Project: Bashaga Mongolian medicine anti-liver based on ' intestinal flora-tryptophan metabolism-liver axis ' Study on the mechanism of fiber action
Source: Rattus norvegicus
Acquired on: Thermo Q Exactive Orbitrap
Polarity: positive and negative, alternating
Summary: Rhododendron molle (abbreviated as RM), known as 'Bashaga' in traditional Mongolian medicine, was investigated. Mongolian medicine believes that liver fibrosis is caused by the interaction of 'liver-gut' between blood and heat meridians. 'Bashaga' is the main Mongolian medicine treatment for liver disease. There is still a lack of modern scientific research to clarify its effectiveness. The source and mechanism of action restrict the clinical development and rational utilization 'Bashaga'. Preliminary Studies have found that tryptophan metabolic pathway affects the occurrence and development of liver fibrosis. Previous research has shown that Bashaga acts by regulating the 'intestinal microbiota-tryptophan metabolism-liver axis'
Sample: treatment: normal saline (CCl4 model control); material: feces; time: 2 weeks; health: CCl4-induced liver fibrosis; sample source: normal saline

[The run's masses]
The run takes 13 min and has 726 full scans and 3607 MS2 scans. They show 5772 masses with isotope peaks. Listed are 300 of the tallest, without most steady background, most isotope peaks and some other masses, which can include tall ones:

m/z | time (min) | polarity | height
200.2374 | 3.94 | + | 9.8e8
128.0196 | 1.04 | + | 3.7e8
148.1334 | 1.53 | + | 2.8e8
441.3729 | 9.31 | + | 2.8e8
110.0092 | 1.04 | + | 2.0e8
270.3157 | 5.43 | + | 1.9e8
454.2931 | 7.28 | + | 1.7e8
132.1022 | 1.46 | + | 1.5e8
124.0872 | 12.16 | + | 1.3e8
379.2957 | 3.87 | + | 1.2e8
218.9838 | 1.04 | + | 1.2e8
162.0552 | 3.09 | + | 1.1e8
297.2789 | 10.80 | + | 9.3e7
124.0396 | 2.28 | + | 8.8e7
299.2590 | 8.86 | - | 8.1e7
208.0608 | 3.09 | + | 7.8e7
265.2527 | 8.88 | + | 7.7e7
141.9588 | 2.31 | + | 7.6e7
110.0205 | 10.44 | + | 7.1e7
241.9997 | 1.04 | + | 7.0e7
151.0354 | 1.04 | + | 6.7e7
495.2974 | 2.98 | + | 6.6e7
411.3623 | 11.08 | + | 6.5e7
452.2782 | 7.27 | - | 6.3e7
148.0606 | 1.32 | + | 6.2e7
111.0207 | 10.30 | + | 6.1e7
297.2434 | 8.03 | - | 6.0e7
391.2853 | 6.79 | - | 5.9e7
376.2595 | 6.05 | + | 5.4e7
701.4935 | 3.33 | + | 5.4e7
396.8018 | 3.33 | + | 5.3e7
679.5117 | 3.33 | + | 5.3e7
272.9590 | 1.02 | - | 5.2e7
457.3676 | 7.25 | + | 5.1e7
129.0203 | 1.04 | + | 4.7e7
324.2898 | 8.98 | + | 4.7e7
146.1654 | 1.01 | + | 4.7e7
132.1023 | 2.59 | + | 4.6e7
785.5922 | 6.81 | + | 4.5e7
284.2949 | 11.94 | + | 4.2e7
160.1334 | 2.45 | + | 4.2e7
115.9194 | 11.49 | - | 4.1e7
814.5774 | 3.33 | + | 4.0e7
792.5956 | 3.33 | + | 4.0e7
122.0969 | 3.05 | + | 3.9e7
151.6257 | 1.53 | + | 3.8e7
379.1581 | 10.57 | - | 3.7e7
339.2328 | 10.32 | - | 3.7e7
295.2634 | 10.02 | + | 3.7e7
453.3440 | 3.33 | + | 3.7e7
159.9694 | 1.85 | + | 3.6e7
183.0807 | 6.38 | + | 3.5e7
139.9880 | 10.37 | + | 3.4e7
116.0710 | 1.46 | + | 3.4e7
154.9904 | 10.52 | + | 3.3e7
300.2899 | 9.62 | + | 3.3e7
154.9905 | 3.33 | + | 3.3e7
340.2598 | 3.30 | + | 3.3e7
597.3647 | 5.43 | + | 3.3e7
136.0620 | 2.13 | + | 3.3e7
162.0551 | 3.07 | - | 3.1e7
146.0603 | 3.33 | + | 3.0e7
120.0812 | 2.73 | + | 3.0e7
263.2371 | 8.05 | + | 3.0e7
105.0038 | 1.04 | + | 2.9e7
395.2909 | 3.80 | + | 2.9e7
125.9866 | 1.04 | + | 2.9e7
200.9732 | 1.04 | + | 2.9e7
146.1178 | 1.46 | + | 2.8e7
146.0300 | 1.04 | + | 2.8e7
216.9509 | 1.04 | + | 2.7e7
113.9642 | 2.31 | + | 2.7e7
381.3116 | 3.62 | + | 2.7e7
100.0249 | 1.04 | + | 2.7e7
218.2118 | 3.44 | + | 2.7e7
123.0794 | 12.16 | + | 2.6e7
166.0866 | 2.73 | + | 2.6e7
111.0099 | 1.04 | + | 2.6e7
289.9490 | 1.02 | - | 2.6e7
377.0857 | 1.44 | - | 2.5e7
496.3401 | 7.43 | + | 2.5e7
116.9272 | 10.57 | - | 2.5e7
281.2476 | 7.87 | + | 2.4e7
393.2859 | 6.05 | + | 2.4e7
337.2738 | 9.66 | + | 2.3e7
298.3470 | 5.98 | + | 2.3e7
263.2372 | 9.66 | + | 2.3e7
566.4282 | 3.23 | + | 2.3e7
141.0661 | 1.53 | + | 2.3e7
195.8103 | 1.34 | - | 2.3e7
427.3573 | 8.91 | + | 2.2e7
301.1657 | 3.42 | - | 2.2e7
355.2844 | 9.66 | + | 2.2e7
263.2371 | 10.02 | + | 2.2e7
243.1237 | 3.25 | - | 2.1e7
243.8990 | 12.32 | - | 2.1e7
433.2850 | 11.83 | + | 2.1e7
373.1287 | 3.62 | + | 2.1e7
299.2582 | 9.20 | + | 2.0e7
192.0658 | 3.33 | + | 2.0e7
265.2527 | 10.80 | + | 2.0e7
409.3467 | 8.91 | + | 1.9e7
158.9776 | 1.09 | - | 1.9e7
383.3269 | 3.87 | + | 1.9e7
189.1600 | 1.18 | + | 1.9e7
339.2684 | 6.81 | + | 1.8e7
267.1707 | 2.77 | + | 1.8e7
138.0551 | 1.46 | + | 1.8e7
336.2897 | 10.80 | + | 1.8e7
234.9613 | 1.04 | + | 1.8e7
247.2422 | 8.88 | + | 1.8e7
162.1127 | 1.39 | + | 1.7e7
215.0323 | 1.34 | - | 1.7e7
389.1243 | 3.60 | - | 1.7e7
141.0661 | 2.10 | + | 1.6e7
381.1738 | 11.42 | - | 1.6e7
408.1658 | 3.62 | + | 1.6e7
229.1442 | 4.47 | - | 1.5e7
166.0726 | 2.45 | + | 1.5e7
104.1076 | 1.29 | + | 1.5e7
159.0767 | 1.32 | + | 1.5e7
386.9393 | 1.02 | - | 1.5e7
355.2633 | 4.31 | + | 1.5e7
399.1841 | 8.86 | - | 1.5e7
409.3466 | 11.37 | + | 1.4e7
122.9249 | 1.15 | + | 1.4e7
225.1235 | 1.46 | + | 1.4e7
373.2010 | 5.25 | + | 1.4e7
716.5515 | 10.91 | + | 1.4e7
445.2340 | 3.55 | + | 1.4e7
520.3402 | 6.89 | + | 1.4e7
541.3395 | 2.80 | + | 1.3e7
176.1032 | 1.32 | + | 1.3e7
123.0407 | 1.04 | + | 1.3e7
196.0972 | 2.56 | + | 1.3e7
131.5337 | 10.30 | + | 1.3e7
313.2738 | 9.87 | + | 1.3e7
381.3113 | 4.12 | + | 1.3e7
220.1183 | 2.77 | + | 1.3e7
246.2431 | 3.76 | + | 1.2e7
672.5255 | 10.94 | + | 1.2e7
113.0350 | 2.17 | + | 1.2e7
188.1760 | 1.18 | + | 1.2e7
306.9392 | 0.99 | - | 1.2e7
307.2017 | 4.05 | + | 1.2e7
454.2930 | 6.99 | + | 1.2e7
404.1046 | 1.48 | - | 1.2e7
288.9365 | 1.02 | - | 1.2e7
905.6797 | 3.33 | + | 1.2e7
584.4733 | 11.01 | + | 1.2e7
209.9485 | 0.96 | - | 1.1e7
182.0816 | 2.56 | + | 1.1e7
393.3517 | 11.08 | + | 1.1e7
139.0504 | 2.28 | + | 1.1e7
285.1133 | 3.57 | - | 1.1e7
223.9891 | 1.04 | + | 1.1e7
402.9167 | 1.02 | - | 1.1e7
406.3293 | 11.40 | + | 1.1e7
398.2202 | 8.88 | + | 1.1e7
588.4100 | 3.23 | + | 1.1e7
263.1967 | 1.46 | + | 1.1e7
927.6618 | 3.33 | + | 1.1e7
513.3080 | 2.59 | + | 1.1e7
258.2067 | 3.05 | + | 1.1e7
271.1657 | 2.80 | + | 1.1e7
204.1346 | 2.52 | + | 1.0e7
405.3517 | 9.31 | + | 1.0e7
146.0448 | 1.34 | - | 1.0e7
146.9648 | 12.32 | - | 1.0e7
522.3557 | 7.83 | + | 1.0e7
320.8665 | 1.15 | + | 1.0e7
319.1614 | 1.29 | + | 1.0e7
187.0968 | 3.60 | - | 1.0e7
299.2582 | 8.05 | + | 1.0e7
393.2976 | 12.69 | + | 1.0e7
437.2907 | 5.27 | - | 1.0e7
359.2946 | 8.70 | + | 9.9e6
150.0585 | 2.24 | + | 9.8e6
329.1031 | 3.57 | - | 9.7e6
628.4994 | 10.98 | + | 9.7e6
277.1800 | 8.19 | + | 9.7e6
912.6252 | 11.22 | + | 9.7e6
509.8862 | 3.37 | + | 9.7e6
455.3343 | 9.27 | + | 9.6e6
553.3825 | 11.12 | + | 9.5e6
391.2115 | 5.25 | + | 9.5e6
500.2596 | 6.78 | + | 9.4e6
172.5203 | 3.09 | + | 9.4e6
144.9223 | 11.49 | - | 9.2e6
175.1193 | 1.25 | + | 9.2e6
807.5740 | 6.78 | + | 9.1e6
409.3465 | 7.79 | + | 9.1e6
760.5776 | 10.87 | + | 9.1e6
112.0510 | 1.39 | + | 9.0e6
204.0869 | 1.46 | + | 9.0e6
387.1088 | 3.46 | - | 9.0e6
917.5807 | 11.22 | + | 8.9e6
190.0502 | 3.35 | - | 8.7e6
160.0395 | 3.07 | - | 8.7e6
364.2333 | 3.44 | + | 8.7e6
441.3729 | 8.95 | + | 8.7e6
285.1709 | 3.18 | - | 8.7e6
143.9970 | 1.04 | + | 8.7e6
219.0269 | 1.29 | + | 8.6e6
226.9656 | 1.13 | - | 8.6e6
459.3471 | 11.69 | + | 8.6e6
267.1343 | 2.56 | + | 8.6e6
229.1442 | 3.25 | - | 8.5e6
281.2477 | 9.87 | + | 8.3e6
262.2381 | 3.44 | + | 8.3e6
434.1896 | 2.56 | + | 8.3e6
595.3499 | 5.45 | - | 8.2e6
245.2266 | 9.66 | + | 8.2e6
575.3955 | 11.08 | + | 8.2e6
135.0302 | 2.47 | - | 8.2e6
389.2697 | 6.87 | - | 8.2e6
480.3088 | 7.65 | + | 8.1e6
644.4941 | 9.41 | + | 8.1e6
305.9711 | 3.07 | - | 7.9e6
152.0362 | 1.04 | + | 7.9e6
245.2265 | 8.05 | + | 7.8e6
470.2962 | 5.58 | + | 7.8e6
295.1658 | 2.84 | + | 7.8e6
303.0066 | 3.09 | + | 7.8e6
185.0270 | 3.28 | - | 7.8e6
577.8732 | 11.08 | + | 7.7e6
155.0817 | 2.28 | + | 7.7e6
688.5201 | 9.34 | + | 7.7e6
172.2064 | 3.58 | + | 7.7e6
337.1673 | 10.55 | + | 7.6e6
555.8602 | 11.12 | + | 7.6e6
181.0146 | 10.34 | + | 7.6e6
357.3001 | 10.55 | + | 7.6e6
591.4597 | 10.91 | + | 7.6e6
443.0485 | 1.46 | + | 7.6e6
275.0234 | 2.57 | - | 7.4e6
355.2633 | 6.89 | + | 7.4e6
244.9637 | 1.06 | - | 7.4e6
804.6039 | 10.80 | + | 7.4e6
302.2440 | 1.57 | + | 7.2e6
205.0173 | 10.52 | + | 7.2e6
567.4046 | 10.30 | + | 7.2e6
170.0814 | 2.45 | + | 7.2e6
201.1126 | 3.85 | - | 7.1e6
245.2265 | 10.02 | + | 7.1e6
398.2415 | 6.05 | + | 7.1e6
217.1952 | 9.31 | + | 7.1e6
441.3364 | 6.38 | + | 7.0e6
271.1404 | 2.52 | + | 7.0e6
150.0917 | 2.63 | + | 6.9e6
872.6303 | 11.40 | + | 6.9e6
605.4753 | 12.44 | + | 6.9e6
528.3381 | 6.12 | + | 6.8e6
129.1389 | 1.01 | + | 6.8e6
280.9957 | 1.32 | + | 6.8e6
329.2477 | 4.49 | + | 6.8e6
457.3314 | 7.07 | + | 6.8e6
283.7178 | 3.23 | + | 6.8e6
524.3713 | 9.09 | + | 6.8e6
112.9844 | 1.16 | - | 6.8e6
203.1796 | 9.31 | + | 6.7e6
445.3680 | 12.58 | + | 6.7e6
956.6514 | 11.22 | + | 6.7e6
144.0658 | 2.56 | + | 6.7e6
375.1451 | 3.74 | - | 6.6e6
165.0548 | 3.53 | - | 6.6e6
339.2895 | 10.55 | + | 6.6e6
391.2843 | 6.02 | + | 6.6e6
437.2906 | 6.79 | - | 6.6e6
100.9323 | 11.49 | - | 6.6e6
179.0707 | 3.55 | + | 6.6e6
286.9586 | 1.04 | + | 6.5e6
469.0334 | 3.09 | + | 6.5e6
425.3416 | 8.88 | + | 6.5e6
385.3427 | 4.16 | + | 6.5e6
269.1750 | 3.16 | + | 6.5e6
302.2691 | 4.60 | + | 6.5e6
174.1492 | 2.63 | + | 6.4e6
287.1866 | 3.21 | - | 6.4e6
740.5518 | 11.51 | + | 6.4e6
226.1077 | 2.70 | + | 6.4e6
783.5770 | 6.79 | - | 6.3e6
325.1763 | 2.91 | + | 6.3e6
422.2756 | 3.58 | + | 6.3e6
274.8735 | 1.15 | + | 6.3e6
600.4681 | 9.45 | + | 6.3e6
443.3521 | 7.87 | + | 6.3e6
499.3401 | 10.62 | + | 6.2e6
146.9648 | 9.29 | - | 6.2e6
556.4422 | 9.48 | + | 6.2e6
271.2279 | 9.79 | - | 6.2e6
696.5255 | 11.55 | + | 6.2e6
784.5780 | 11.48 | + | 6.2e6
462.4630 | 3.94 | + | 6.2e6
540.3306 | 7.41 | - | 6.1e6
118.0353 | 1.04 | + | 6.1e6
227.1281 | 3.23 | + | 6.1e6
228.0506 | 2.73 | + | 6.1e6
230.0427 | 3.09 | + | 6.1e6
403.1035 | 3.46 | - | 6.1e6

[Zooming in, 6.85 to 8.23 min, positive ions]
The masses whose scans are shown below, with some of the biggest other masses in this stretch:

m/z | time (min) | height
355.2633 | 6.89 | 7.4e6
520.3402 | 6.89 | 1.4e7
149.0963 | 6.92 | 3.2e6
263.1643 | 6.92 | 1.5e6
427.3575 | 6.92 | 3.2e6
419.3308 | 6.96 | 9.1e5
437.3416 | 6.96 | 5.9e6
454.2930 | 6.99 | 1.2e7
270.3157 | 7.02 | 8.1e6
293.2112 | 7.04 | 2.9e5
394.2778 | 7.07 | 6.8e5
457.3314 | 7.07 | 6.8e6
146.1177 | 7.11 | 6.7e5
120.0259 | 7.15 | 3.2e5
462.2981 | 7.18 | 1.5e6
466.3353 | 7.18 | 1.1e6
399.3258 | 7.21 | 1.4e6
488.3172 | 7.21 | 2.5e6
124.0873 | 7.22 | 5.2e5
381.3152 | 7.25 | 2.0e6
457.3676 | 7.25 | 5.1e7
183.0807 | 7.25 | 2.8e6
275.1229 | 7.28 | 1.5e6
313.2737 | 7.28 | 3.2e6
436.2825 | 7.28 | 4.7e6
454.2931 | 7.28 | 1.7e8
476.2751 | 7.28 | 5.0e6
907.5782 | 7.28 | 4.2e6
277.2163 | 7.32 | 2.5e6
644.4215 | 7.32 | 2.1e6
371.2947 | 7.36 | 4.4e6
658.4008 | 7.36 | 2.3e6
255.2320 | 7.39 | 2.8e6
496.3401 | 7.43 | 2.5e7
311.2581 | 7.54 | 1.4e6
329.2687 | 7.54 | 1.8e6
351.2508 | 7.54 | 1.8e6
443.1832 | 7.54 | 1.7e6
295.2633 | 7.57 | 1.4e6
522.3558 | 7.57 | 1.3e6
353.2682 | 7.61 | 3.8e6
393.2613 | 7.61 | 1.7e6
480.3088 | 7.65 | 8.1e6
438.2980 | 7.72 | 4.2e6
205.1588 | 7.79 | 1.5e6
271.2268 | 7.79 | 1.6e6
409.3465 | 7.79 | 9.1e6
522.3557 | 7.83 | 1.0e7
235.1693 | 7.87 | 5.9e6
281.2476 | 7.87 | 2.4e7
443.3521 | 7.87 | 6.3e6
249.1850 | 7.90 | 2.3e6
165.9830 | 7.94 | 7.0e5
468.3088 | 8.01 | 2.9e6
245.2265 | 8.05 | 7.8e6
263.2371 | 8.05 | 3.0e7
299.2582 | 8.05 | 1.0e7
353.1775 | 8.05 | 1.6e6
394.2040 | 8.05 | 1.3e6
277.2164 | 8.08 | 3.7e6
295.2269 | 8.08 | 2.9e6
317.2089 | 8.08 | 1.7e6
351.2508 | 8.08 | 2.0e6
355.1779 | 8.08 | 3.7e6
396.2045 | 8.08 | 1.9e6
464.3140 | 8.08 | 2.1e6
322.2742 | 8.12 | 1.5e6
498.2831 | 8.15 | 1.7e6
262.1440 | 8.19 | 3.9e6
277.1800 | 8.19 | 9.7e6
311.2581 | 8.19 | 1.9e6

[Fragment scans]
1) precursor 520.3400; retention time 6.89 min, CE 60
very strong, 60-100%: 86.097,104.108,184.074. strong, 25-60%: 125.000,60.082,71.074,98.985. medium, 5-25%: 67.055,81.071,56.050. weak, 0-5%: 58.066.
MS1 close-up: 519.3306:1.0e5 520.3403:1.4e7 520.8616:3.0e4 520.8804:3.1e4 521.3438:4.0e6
Fragments are those of a lysophosphatidylcholine. Mass fits LPC 18:2, C26H50NO7P, as [M+H]+.
Assigned peaks: 184.074: C5H15NO4P+ | 125.000: C2H6O4P+ | 104.108: C5H14NO+ | 98.985: H4O4P+ | 86.097: C5H12N+ | 81.071: C6H9+ | 67.055: C5H7+ | 60.082: C3H10N+ | 58.066: C3H8N+ | 56.050: C3H6N+

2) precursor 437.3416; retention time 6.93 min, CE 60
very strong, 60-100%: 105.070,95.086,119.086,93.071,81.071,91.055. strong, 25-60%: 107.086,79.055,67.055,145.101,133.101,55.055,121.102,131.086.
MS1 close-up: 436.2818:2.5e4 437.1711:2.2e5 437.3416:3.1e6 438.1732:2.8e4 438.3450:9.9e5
Ion formula C30H45O2+; adduct and structure open. Estimated probability 1.00.
Assigned peaks: 145.101: C11H13+ | 133.101: C10H13+ | 131.086: C10H11+ | 121.102: C9H13+ | 119.086: C9H11+ | 107.086: C8H11+ | 105.070: C8H9+ | 95.086: C7H11+ | 93.071: C7H9+ | 91.055: C7H7+ | 81.071: C6H9+ | 79.055: C6H7+ | 67.055: C5H7+ | 55.055: C4H7+

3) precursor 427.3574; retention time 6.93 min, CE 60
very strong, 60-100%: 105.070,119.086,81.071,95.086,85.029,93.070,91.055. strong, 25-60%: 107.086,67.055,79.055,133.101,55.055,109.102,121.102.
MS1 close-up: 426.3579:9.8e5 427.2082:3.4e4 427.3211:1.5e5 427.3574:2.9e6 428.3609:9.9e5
Ion formula C29H47O2+; adduct and structure open. Estimated probability 0.99. Class: Prenol lipids.
Assigned peaks: 133.101: C10H13+ | 121.102: C9H13+ | 119.086: C9H11+ | 109.102: C8H13+ | 107.086: C8H11+ | 105.070: C8H9+ | 95.086: C7H11+ | 93.070: C7H9+ | 91.055: C7H7+ | 85.029: C4H5O2+ | 81.071: C6H9+ | 79.055: C6H7+ | 67.055: C5H7+ | 55.055: C4H7+

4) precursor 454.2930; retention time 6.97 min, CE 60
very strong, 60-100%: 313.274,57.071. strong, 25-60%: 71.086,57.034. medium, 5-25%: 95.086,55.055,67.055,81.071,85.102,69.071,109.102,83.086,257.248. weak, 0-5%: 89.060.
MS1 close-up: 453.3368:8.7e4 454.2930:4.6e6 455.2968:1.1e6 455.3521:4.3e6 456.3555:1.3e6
LPE 16:0, C21H44NO7P, [M+H]+; lysophosphatidylethanolamine by its class-specific fragments.
Assigned peaks: 109.102: C8H13+ | 95.086: C7H11+ | 89.060: C4H9O2+ | 85.102: C6H13+ | 83.086: C6H11+ | 81.071: C6H9+ | 71.086: C5H11+ | 69.071: C5H9+ | 67.055: C5H7+ | 57.071: C4H9+ | 57.034: C3H5O+ | 55.055: C4H7+

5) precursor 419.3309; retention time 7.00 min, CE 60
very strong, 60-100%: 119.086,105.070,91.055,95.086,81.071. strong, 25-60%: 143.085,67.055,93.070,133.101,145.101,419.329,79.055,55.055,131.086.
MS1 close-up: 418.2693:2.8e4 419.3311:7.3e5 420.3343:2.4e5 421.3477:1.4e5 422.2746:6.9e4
Ion formula C30H43O+; adduct and structure open. Estimated probability 0.92.
Assigned peaks: 419.329: C30H43O+ precursor | 145.101: C11H13+ | 143.085: C11H11+ | 133.101: C10H13+ | 131.086: C10H11+ | 119.086: C9H11+ | 105.070: C8H9+ | 95.086: C7H11+ | 93.070: C7H9+ | 91.055: C7H7+ | 81.071: C6H9+ | 79.055: C6H7+ | 67.055: C5H7+ | 55.055: C4H7+

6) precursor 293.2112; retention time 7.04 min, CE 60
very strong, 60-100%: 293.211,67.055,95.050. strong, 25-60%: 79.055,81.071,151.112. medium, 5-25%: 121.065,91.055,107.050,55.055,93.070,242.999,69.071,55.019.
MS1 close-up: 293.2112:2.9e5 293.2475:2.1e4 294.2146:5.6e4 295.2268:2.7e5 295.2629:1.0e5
Ion formula C18H29O3+; adduct and structure open. Estimated probability 1.00.
Assigned peaks: 293.211: C18H29O3+ precursor | 151.112: C10H15O+ | 121.065: C8H9O+ | 107.050: C7H7O+ | 95.050: C6H7O+ | 93.070: C7H9+ | 91.055: C7H7+ | 81.071: C6H9+ | 79.055: C6H7+ | 69.071: C5H9+ | 67.055: C5H7+ | 55.055: C4H7+ | 55.019: C3H3O+

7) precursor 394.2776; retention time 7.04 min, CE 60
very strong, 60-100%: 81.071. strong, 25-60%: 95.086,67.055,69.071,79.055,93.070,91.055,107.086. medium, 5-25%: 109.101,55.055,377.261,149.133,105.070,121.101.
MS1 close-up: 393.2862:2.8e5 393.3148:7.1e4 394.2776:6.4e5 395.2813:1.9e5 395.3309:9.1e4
Ion formula C23H40NO2S+; adduct and structure open. Estimated probability 1.00.
Assigned peaks: 149.133: C11H17+ | 121.101: C9H13+ | 109.101: C8H13+ | 107.086: C8H11+ | 105.070: C8H9+ | 95.086: C7H11+ | 93.070: C7H9+ | 91.055: C7H7+ | 81.071: C6H9+ | 79.055: C6H7+ | 69.071: C5H9+ | 67.055: C5H7+ | 55.055: C4H7+

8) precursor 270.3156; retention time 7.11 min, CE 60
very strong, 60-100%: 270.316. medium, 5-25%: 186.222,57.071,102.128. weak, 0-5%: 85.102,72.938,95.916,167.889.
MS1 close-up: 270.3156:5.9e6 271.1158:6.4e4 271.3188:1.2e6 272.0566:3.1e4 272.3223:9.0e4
Ion formula C18H40N+; adduct and structure open. Estimated probability 1.00. Class: Organonitrogen compounds.
Assigned peaks: 270.316: C18H40N+ precursor | 186.222: C12H28N+ (loss of C6H12) | 102.128: C6H16N+ | 85.102: C6H13+ | 57.071: C4H9+

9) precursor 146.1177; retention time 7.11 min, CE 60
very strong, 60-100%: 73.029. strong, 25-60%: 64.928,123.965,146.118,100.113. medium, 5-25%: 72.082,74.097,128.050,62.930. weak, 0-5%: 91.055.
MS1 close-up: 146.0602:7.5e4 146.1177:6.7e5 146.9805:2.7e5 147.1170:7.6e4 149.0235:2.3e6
Ion formula C7H16NO2+; adduct and structure open. Estimated probability 1.00.
Assigned peaks: 146.118: C7H16NO2+ precursor | 100.113: C6H14N+ (loss of CH2O2) | 74.097: C4H12N+ (loss of C3H4O2) | 73.029: C3H5O2+ (loss of C4H11N) | 72.082: C4H10N+ (loss of C3H6O2)

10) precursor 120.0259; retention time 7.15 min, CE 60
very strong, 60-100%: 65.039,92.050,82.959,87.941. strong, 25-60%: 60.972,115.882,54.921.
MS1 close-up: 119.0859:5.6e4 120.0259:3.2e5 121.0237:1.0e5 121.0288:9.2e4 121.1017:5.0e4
Reads as inorganic or metal-containing ion. Estimated probability 0.65.

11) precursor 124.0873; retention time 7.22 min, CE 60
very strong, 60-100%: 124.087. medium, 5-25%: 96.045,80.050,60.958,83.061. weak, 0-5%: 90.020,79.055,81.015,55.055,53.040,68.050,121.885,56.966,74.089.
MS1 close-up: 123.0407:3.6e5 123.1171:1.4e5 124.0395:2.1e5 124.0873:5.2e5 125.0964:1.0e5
Best ion formula, uncertain: C6H10N3+. This spectrum alone may not be enough to confirm it.

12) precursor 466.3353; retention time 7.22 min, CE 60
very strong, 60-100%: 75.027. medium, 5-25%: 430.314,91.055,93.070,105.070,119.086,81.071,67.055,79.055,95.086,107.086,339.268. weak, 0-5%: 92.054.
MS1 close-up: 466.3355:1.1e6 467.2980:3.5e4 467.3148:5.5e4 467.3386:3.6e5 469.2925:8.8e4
Best ion formula, uncertain: C27H48NO3S+. Estimated probability 0.88.
Assigned peaks: 119.086: C9H11+ | 107.086: C8H11+ | 105.070: C8H9+ | 95.086: C7H11+ | 93.070: C7H9+ | 92.054: C3H10NS+ | 91.055: C7H7+ | 81.071: C6H9+ | 79.055: C6H7+ | 75.027: C3H7S+ | 67.055: C5H7+

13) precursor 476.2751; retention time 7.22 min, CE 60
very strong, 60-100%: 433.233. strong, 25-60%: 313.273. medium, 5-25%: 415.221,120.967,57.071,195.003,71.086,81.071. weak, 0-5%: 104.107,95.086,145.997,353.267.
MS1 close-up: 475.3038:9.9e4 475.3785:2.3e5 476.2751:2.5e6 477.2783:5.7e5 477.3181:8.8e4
Tentatively the lipid LPE 16:0 (C21H44NO7P, [M+Na]+).

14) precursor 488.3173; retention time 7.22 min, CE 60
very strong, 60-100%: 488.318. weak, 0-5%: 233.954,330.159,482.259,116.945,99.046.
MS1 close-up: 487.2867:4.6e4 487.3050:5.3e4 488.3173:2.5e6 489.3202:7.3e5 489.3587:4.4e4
Best ion formula, uncertain: C27H47NNaO3S+. Another ion of the same compound would help confirm this.

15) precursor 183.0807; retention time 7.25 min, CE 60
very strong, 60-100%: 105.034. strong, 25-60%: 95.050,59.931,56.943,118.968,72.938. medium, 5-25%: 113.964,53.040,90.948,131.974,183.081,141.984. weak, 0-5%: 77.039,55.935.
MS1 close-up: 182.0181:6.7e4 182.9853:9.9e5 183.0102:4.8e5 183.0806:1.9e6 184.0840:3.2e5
[M+H]+ of C13H10O, probably Benzophenone, O=C(c1ccccc1)c1ccccc1. Much of the strong signal is not assigned to this ion.

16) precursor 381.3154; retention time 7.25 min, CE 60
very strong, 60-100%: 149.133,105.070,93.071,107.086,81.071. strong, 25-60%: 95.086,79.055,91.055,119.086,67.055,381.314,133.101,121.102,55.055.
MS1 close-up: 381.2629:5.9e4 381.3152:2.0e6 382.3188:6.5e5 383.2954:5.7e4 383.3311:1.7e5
Ion formula C27H41O+; adduct and structure open. Estimated probability 0.99.
Chance of each structure: C=C(C)C=CC=C(C)C1=CCC2C3CCC4CC(O)CCC4(C)C3CCC12C as [M+H]+ 0.18 | Secalciferol, C=C1CCC(O)CC1=CC=C1CCCC2(C)C1CCC2C(C)CCC(O)C(C)(C)O as [M+H-2H2O]+ 0.04 | none of these 0.78
Assigned peaks: 381.314: C27H41O+ precursor | 149.133: C11H17+ | 133.101: C10H13+ | 121.102: C9H13+ | 119.086: C9H11+ | 107.086: C8H11+ | 105.070: C8H9+ | 95.086: C7H11+ | 93.071: C7H9+ | 91.055: C7H7+ | 81.071: C6H9+ | 79.055: C6H7+ | 67.055: C5H7+ | 55.055: C4H7+

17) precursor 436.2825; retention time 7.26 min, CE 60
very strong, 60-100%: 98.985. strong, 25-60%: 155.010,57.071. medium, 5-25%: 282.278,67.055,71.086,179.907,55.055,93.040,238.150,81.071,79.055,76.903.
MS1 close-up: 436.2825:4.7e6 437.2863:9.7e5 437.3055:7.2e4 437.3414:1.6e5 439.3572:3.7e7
Best ion formula, uncertain: C21H43NO6P+. Estimated probability 0.83.
Assigned peaks: 155.010: C3H8O5P+ | 98.985: H4O4P+ | 81.071: C6H9+ | 79.055: C6H7+ | 71.086: C5H11+ | 67.055: C5H7+ | 57.071: C4H9+ | 55.055: C4H7+

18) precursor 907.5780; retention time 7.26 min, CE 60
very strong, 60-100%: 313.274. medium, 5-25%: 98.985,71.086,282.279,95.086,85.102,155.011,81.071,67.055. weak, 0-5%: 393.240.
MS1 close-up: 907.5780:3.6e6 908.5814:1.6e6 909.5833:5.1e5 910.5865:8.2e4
Best ion formula, uncertain: C42H89N2O14P2+.

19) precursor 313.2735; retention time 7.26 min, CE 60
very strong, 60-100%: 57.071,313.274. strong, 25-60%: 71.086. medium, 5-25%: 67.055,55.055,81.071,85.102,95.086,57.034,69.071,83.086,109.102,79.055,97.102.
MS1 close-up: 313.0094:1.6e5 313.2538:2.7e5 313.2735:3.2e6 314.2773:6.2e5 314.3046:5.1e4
Probably MG 16:0, C19H38O4, as [M+H-H2O]+. Estimated probability 0.90.
Assigned peaks: 313.274: C19H37O3+ precursor | 109.102: C8H13+ | 97.102: C7H13+ | 95.086: C7H11+ | 85.102: C6H13+ | 83.086: C6H11+ | 81.071: C6H9+ | 79.055: C6H7+ | 71.086: C5H11+ | 69.071: C5H9+ | 67.055: C5H7+ | 57.071: C4H9+ | 57.034: C3H5O+ | 55.055: C4H7+

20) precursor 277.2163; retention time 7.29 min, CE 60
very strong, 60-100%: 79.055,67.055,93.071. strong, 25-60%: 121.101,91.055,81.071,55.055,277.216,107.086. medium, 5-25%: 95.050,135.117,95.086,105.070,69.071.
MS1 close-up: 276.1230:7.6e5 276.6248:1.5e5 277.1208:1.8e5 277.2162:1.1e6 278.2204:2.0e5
Ion formula C18H29O2+; adduct and structure open. Estimated probability 1.00.
Assigned peaks: 277.216: C18H29O2+ precursor | 135.117: C10H15+ | 121.101: C9H13+ | 107.086: C8H11+ | 105.070: C8H9+ | 95.086: C7H11+ | 95.050: C6H7O+ | 93.071: C7H9+ | 91.055: C7H7+ | 81.071: C6H9+ | 79.055: C6H7+ | 69.071: C5H9+ | 67.055: C5H7+ | 55.055: C4H7+

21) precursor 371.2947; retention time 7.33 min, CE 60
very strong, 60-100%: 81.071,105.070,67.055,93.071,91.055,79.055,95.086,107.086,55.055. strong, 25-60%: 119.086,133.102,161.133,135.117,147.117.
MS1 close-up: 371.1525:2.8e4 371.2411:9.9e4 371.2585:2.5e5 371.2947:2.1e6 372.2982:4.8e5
Ion formula C25H39O2+; adduct and structure open. Estimated probability 1.00.
Chance of each structure for C25H42O4 [M+H-2H2O]+: Methyl Deoxycholate, COC(=O)CCC(C)C1CCC2C3CCC4CC(O)CCC4(C)C3CC(O)C12C 0.08 | COC(=O)CCC(C)C1CCC2C3CCC4CC(O)CCC4(C)C3C(O)CC12C 0.03 | none of these 0.89
Assigned peaks: 161.133: C12H17+ | 147.117: C11H15+ | 135.117: C10H15+ | 133.102: C10H13+ | 119.086: C9H11+ | 107.086: C8H11+ | 105.070: C8H9+ | 95.086: C7H11+ | 93.071: C7H9+ | 91.055: C7H7+ | 81.071: C6H9+ | 79.055: C6H7+ | 67.055: C5H7+ | 55.055: C4H7+

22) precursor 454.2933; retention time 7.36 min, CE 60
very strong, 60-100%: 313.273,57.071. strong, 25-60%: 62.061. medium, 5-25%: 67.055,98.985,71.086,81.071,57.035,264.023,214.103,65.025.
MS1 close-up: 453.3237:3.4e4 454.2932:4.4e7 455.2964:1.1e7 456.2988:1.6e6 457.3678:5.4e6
Appears at about the same time as scan 13, and the two masses fit one molecule, C21H44NO7P, as [M+Na]+ there and [M+H]+ here. Level 3: LPE 16:0 | C21H44NO7P | [M+H]+. Branching and the place of the chain on the backbone are not determined.
Assigned peaks: 98.985: H4O4P+ | 81.071: C6H9+ | 71.086: C5H11+ | 67.055: C5H7+ | 62.061: C2H8NO+ | 57.071: C4H9+ | 57.035: C3H5O+

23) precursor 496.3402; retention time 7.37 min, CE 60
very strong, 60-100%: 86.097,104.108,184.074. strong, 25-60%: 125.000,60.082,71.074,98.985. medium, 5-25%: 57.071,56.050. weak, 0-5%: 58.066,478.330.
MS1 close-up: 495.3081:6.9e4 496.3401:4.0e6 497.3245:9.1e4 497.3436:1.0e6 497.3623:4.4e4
Lipid: LPC 16:0 (C24H50NO7P, [M+H]+). Branching and the place of the chain on the backbone are not determined.
Assigned peaks: 478.330: C24H49NO6P+ (loss of H2O) | 184.074: C5H15NO4P+ | 125.000: C2H6O4P+ | 104.108: C5H14NO+ | 98.985: H4O4P+ | 86.097: C5H12N+ | 60.082: C3H10N+ | 58.066: C3H8N+ | 57.071: C4H9+ | 56.050: C3H6N+

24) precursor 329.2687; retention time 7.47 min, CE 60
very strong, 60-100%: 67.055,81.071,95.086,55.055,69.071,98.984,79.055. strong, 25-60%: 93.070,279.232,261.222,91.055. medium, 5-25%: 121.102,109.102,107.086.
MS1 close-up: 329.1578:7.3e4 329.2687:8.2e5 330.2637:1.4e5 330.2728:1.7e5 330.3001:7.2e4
C19H37O4+; most likely C19H36O4 as [M+H]+. No structure assigned. Estimated probability 0.82.
Assigned peaks: 261.222: C18H29O+ | 121.102: C9H13+ | 109.102: C8H13+ | 107.086: C8H11+ | 95.086: C7H11+ | 93.070: C7H9+ | 91.055: C7H7+ | 81.071: C6H9+ | 79.055: C6H7+ | 69.071: C5H9+ | 67.055: C5H7+ | 55.055: C4H7+

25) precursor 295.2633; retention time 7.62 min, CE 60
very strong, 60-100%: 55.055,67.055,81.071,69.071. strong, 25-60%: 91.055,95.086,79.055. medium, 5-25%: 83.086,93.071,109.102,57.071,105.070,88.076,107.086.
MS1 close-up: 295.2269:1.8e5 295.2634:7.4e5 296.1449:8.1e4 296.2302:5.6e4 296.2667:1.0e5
Ion formula C19H35O2+; adduct and structure open. Another ion of the same compound would help confirm this. Estimated probability 0.98.
Assigned peaks: 109.102: C8H13+ | 107.086: C8H11+ | 105.070: C8H9+ | 95.086: C7H11+ | 93.071: C7H9+ | 91.055: C7H7+ | 83.086: C6H11+ | 81.071: C6H9+ | 79.055: C6H7+ | 69.071: C5H9+ | 67.055: C5H7+ | 57.071: C4H9+ | 55.055: C4H7+

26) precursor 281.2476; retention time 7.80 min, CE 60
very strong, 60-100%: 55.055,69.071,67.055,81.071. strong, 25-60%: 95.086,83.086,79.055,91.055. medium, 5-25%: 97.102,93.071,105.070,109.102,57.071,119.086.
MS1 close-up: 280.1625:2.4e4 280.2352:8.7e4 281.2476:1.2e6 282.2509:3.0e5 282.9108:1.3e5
Ion formula C18H33O2+; adduct and structure open. Estimated probability 1.00.
Assigned peaks: 119.086: C9H11+ | 109.102: C8H13+ | 105.070: C8H9+ | 97.102: C7H13+ | 95.086: C7H11+ | 93.071: C7H9+ | 91.055: C7H7+ | 83.086: C6H11+ | 81.071: C6H9+ | 79.055: C6H7+ | 69.071: C5H9+ | 67.055: C5H7+ | 57.071: C4H9+ | 55.055: C4H7+

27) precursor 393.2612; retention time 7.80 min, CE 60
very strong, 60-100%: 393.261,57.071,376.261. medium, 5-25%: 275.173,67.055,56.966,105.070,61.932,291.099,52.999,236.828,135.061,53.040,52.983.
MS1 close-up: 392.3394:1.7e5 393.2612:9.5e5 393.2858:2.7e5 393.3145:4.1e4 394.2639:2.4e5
Small ions: 105.070 C8H9+, 67.055 C5H7+.

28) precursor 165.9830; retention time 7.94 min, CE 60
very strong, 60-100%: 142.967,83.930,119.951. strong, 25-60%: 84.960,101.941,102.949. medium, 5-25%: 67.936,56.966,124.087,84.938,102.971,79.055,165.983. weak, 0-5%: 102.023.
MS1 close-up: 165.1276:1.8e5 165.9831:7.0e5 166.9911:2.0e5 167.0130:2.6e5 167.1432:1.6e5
Reads as inorganic or metal-containing ion. Estimated probability 0.80.

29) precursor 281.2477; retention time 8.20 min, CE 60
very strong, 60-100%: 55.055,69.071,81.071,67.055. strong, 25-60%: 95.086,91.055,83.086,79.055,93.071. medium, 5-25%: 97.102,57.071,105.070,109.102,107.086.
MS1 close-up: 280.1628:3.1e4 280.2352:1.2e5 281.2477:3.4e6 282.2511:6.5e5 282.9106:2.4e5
Ion formula C18H33O2+; adduct and structure open. Estimated probability 1.00. Class: Fatty Acyls.
Assigned peaks: 109.102: C8H13+ | 107.086: C8H11+ | 105.070: C8H9+ | 97.102: C7H13+ | 95.086: C7H11+ | 93.071: C7H9+ | 91.055: C7H7+ | 83.086: C6H11+ | 81.071: C6H9+ | 79.055: C6H7+ | 69.071: C5H9+ | 67.055: C5H7+ | 57.071: C4H9+ | 55.055: C4H7+

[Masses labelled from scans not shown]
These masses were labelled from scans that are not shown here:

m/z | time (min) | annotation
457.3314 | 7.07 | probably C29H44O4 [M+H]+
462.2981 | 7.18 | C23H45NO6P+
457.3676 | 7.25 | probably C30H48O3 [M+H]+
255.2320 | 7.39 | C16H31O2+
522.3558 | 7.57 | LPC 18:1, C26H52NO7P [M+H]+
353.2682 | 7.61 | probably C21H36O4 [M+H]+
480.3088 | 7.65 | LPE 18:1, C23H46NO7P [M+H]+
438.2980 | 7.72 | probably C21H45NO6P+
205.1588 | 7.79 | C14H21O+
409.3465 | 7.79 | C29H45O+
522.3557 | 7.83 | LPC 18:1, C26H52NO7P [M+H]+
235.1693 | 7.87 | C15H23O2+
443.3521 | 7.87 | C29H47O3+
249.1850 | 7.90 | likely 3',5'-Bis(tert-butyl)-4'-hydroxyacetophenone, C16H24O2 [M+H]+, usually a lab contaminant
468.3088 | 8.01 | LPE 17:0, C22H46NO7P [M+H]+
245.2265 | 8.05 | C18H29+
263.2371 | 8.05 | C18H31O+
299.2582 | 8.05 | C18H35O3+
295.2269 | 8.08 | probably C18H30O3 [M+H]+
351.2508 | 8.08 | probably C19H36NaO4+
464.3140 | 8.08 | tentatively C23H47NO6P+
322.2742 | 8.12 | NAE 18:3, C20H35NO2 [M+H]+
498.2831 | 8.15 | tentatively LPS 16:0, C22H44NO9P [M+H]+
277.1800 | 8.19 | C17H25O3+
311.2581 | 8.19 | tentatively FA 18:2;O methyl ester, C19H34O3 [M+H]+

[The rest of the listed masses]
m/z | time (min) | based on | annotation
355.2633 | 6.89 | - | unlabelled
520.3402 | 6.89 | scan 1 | LPC 18:2, C26H50NO7P [M+H]+
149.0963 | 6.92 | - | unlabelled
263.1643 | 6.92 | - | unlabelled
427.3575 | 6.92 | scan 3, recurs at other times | C29H47O2+ (perhaps background, or a peak's tail)
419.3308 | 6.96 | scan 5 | C30H43O+
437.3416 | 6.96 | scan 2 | C30H45O2+
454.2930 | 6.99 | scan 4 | LPE 16:0, C21H44NO7P [M+H]+
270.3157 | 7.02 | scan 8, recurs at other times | C18H40N+ (perhaps background, or a peak's tail)
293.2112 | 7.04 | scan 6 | C18H29O3+
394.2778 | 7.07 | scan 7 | C23H40NO2S+
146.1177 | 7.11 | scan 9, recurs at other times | C7H16NO2+ (perhaps background, or a peak's tail)
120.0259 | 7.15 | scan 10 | probably an inorganic or metal-containing ion
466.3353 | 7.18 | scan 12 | tentatively C27H48NO3S+
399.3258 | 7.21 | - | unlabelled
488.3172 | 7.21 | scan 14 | tentatively C27H47NNaO3S+
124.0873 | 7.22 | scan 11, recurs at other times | tentatively C6H10N3+ (perhaps background, or a peak's tail)
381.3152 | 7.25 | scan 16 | C27H41O+
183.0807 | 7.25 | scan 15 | likely Benzophenone, C13H10O [M+H]+ (the spectrum may be mixed), usually a lab contaminant
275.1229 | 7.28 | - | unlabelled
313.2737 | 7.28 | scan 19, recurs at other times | likely MG 16:0, C19H38O4 [M+H-H2O]+ (perhaps background, or a peak's tail)
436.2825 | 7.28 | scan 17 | tentatively C21H43NO6P+
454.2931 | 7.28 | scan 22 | LPE 16:0, C21H44NO7P [M+H]+
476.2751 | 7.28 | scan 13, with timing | probably [M+Na]+ of the molecule that gives 454.2931 (LPE 16:0)
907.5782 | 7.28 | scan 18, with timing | probably [2M+H]+ of the molecule that gives 454.2931 (LPE 16:0)
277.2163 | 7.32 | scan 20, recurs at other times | C18H29O2+ (perhaps background, or a peak's tail)
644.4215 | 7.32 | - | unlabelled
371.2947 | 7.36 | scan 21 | C25H39O2+
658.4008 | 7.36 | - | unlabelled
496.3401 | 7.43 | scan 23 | LPC 16:0, C24H50NO7P [M+H]+
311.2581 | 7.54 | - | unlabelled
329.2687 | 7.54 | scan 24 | probably C19H36O4 [M+H]+
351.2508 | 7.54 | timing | probably [M+Na]+ of the molecule that gives 329.2687 (C19H36O4)
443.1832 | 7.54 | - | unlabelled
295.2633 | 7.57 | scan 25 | probably C19H35O2+
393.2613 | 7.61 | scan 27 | unlabelled
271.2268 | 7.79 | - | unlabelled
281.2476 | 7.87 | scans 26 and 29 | C18H33O2+
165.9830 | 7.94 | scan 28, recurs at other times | probably an inorganic or metal-containing ion (perhaps background, or a peak's tail)
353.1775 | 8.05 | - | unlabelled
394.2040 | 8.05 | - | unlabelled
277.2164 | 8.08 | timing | probably [M+H-H2O]+ of the molecule that gives 295.2269 (C18H30O3)
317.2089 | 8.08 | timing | probably [M+Na]+ of the molecule that gives 295.2269 (C18H30O3)
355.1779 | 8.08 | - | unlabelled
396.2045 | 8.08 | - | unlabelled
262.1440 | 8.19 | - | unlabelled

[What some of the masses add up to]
- At 7.28 min, 3 masses probably come from one molecule, LPE 16:0 (C21H44NO7P): 454.2931 [M+H]+, 476.2751 [M+Na]+ and 907.5782 [2M+H]+.
- At 7.54 min, 2 masses probably come from one molecule, C19H36O4: 329.2687 [M+H]+ and 351.2508 [M+Na]+.
- At 8.08 min, 3 masses probably come from one molecule, C18H30O3: 295.2269 [M+H]+, 317.2089 [M+Na]+ and 277.2164 [M+H-H2O]+.